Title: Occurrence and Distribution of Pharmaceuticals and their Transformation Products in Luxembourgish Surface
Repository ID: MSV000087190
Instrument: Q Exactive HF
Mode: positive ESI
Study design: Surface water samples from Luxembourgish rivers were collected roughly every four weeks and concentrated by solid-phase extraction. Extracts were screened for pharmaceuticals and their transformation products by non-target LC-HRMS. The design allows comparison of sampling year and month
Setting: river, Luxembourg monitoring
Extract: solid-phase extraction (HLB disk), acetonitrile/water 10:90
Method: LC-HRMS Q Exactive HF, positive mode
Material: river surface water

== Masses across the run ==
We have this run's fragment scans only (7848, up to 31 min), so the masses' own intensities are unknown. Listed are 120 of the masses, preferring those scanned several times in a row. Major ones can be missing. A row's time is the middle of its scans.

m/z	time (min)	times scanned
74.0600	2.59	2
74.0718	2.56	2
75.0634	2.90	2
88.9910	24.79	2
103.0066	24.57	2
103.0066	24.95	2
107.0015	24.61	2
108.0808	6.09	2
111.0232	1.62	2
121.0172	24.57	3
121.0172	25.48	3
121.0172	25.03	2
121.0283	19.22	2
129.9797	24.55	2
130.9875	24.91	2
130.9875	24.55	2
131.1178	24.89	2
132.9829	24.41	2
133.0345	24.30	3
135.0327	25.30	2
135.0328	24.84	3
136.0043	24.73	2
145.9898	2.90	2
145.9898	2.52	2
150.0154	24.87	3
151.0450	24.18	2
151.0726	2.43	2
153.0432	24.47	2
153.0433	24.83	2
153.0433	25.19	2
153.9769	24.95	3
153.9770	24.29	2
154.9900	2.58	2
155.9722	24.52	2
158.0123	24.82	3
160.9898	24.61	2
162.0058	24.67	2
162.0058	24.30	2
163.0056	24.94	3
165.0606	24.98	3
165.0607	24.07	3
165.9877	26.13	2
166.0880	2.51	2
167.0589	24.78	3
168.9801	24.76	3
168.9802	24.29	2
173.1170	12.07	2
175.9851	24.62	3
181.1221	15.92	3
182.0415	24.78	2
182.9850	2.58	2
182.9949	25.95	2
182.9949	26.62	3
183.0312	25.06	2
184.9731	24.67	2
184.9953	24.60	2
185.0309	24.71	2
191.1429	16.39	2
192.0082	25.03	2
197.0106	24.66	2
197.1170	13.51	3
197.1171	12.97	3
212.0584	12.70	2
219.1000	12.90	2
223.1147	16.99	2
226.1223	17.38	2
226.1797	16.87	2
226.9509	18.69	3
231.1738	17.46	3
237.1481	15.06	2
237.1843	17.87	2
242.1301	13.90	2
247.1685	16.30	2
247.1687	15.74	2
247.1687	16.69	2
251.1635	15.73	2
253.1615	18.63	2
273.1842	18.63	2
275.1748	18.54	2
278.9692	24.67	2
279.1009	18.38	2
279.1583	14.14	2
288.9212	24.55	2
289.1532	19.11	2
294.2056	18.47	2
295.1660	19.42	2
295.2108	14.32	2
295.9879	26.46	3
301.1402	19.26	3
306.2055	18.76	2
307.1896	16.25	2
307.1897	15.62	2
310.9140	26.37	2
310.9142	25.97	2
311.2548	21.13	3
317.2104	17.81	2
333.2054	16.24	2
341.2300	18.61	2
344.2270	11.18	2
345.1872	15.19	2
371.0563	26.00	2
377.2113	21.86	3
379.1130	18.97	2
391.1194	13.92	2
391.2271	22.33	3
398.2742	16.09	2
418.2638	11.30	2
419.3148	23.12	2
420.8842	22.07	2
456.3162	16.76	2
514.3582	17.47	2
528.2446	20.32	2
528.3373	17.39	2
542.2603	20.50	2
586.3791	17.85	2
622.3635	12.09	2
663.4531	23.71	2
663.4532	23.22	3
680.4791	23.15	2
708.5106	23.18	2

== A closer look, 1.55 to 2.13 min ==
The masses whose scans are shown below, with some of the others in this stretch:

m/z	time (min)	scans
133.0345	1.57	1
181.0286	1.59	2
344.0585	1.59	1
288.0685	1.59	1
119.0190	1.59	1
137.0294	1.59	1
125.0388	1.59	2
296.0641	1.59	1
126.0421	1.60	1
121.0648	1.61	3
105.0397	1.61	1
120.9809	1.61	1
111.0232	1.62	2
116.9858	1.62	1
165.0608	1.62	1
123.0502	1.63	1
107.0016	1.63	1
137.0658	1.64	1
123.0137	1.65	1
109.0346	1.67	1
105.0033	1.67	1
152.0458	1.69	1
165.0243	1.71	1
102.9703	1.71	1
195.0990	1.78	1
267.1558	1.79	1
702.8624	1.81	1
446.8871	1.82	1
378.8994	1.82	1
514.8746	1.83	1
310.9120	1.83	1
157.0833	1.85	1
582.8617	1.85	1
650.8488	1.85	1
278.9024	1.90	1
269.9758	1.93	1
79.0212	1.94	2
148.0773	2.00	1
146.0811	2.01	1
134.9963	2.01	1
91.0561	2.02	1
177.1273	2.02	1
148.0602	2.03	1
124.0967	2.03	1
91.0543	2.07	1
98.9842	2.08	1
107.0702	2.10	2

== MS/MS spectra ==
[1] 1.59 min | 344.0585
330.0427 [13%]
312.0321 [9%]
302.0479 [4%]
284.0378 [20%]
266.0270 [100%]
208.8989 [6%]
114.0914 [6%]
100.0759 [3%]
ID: Tentative composition C17H14NO5S+.
Peak assignments: m/z 266.0270 C15H8NO2S+ (C2H6O3 lost); m/z 284.0378 C15H10NO3S+ (C2H4O2 lost); m/z 312.0321 C16H10NO4S+ (CH4O lost); m/z 330.0427 C16H12NO5S+ (CH2 lost)

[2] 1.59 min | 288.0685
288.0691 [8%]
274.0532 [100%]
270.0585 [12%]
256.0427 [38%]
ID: Tentative composition C15H14NO3S+.
Peak assignments: m/z 256.0427 C14H10NO2S+ (CH4O lost); m/z 270.0585 C15H12NO2S+ (H2O lost); m/z 274.0532 C14H12NO3S+ (CH2 lost); m/z 288.0691 C15H14NO3S+ precursor

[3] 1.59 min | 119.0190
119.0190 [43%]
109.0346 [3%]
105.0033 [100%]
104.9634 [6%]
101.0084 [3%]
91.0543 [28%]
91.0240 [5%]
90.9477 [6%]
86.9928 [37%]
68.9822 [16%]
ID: Probably not a sample metabolite as such: magnesium adduct ion, MgC2H7O4+.

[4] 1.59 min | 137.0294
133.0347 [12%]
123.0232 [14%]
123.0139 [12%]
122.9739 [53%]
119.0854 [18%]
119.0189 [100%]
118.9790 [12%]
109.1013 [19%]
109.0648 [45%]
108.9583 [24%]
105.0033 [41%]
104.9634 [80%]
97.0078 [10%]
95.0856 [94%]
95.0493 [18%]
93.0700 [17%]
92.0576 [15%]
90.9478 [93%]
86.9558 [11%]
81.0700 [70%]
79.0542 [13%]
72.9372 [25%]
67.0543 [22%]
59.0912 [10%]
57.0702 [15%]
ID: Probably not a sample metabolite as such: magnesium adduct ion, MgC2H9O5+. A better scan would help confirm this.

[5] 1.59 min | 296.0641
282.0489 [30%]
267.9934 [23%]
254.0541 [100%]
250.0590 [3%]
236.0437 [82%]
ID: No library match. Ranked ion formulas (unconfirmed): C13H11N3NaO4+, score 0.16; C8H15N3O7P+, score 0.12. Neutral losses: C2H2O to 254.0541, C2H4O2 to 236.0437.

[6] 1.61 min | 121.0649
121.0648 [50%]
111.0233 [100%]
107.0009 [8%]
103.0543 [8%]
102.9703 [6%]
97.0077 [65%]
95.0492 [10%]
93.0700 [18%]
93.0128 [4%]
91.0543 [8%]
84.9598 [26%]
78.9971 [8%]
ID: Composition C8H9O+; not identified further. A better scan would help confirm this. Much of the strong signal is not assigned to this ion.

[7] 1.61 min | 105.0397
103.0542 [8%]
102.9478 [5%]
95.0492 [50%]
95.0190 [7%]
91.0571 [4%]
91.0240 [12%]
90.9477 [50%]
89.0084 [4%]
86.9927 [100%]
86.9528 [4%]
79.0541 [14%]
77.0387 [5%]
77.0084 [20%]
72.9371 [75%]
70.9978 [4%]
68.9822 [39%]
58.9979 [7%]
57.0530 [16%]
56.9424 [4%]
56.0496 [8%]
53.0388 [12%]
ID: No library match. No confident formula. Neutral losses: C2H4 to 77.0084.

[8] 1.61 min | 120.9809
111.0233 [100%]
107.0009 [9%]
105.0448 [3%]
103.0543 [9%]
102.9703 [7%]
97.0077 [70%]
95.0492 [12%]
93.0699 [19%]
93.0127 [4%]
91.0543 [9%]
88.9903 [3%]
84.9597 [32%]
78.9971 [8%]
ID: Reads as inorganic or metal-containing ion. A better scan would help confirm this.

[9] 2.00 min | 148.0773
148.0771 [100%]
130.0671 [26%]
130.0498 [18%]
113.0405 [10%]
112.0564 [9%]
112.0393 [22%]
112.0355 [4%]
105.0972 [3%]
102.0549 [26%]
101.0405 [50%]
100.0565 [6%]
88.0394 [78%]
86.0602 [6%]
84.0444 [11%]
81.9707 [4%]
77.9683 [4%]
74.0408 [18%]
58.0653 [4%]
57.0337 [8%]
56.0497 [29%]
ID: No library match. No confident formula. Neutral losses: H2O to 130.0671, 2 H2O to 112.0564. Fragments with one fitting formula: 86.0602 C4H8NO+, 57.0337 C3H5O+, 56.0497 C3H6N+.

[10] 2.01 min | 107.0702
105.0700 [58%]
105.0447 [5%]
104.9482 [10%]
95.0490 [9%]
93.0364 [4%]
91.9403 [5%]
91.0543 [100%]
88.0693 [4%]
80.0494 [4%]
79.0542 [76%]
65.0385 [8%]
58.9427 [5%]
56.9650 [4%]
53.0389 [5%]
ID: Tentative composition C4H11O3+. The call may need more than this one scan.

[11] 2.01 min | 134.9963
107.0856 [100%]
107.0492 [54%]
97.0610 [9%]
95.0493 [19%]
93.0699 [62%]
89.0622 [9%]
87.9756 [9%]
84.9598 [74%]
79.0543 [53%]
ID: Reads as inorganic or metal-containing ion. A better scan would help confirm this.

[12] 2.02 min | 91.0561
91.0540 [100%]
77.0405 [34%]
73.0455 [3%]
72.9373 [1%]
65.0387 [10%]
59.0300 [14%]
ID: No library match. No confident formula. Neutral losses: CH4O to 59.0300. Fragments with one fitting formula: 65.0387 C5H5+.

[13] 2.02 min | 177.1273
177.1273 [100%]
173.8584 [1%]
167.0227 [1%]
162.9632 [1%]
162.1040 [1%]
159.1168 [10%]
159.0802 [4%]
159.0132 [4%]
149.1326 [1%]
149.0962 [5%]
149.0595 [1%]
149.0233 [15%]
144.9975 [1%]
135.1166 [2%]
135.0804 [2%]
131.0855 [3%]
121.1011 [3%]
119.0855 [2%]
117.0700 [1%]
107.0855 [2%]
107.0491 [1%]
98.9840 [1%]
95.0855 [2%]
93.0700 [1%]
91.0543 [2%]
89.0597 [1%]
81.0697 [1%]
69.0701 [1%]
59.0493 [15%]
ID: Composition C12H17O+; not identified further.
Peak assignments: m/z 59.0493 C3H7O+; m/z 81.0697 C6H9+ (C6H8O lost); m/z 91.0543 C7H7+ (C5H10O lost); m/z 93.0700 C7H9+ (C5H8O lost); m/z 95.0855 C7H11+ (C5H6O lost); m/z 107.0491 C7H7O+ (C5H10 lost); m/z 107.0855 C8H11+ (C4H6O lost); m/z 117.0700 C9H9+ (C3H8O lost); m/z 119.0855 C9H11+ (C3H6O lost); m/z 121.1011 C9H13+ (C3H4O lost); m/z 131.0855 C10H11+ (C2H6O lost); m/z 135.0804 C9H11O+ (C3H6 lost); m/z 135.1166 C10H15+ (C2H2O lost); m/z 149.0962 C10H13O+ (C2H4 lost); m/z 149.1326 C11H17+ (CO lost); m/z 159.1168 C12H15+ (H2O lost); m/z 177.1273 C12H17O+ precursor

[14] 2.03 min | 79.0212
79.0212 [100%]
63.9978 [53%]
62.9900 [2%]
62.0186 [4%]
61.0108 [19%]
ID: C2H6OS, seen as [M+H]+; assigned to Dimethyl sulfoxide, C[S+](C)[O-].
Candidates for C2H6OS [M+H]+, with the chance of each: 90% Dimethyl sulfoxide, C[S+](C)[O-]; 10% other
Peak assignments: m/z 61.0108 C2H5S+ (H2O lost); m/z 79.0212 C2H7OS+ precursor

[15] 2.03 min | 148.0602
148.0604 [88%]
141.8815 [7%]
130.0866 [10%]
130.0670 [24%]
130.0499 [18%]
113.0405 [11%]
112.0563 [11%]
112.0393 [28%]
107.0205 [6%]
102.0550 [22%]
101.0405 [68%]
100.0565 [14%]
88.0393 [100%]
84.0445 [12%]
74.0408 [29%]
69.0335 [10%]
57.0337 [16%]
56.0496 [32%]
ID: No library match. No confident formula. Neutral losses: H2O to 130.0499, 2 H2O to 112.0393, CH2O2 to 102.0550, C2H4O2 to 88.0393. Fragments with one fitting formula: 130.0499 C5H8NO3+, 102.0550 C4H8NO2+, 88.0393 C3H6NO2+, 84.0445 C4H6NO+, 57.0337 C3H5O+, 56.0496 C3H6N+.

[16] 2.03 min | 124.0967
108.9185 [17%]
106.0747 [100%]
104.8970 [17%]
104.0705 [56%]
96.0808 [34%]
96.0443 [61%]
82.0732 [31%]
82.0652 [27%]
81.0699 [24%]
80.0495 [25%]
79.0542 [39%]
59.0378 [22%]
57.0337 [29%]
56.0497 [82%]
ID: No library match. No confident formula.

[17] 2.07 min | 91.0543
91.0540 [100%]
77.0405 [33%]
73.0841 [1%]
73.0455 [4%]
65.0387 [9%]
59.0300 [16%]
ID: Tentative composition C7H7+.

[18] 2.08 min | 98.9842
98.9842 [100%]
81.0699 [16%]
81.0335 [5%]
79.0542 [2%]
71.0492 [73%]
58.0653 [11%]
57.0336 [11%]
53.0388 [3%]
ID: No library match. No confident formula.

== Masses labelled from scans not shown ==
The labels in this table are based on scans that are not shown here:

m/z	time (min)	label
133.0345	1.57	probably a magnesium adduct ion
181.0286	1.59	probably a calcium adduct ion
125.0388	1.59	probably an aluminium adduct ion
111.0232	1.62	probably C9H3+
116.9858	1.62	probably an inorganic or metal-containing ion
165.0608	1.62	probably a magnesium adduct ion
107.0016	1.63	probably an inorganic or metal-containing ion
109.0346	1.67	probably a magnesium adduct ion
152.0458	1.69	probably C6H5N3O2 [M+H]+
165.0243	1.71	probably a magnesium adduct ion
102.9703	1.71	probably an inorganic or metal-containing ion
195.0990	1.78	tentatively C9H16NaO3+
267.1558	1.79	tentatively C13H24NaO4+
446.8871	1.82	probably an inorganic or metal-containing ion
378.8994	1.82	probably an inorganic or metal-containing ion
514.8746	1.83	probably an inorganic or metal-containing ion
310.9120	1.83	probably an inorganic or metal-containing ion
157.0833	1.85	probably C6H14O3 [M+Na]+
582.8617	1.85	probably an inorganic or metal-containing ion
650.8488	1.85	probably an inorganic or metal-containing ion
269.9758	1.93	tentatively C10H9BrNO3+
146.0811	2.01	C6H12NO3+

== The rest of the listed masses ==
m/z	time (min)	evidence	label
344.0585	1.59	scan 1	tentatively C17H14NO5S+
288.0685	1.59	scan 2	tentatively C15H14NO3S+
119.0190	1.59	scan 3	probably a magnesium adduct ion
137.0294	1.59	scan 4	probably a magnesium adduct ion
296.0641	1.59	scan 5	unknown
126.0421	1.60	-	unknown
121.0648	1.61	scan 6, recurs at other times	probably C8H9O+ (the spectrum may be mixed) (perhaps background, or a peak's tail)
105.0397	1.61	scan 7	unknown
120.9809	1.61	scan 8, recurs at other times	probably an inorganic or metal-containing ion (perhaps background, or a peak's tail)
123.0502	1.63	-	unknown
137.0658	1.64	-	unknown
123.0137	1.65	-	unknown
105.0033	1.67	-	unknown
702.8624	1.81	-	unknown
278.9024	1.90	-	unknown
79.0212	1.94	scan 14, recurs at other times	Dimethyl sulfoxide, C2H6OS [M+H]+, usually a lab contaminant (perhaps background, or a peak's tail)
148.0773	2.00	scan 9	unknown
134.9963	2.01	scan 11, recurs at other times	probably an inorganic or metal-containing ion (perhaps background, or a peak's tail)
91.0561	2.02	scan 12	unknown
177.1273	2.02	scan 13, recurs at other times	C12H17O+ (perhaps background, or a peak's tail)
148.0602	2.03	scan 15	unknown
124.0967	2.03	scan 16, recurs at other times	unknown (perhaps background, or a peak's tail)
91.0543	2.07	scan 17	tentatively C7H7+
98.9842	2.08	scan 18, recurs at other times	unknown (perhaps background, or a peak's tail)
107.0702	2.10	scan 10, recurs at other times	tentatively C4H11O3+ (perhaps background, or a peak's tail)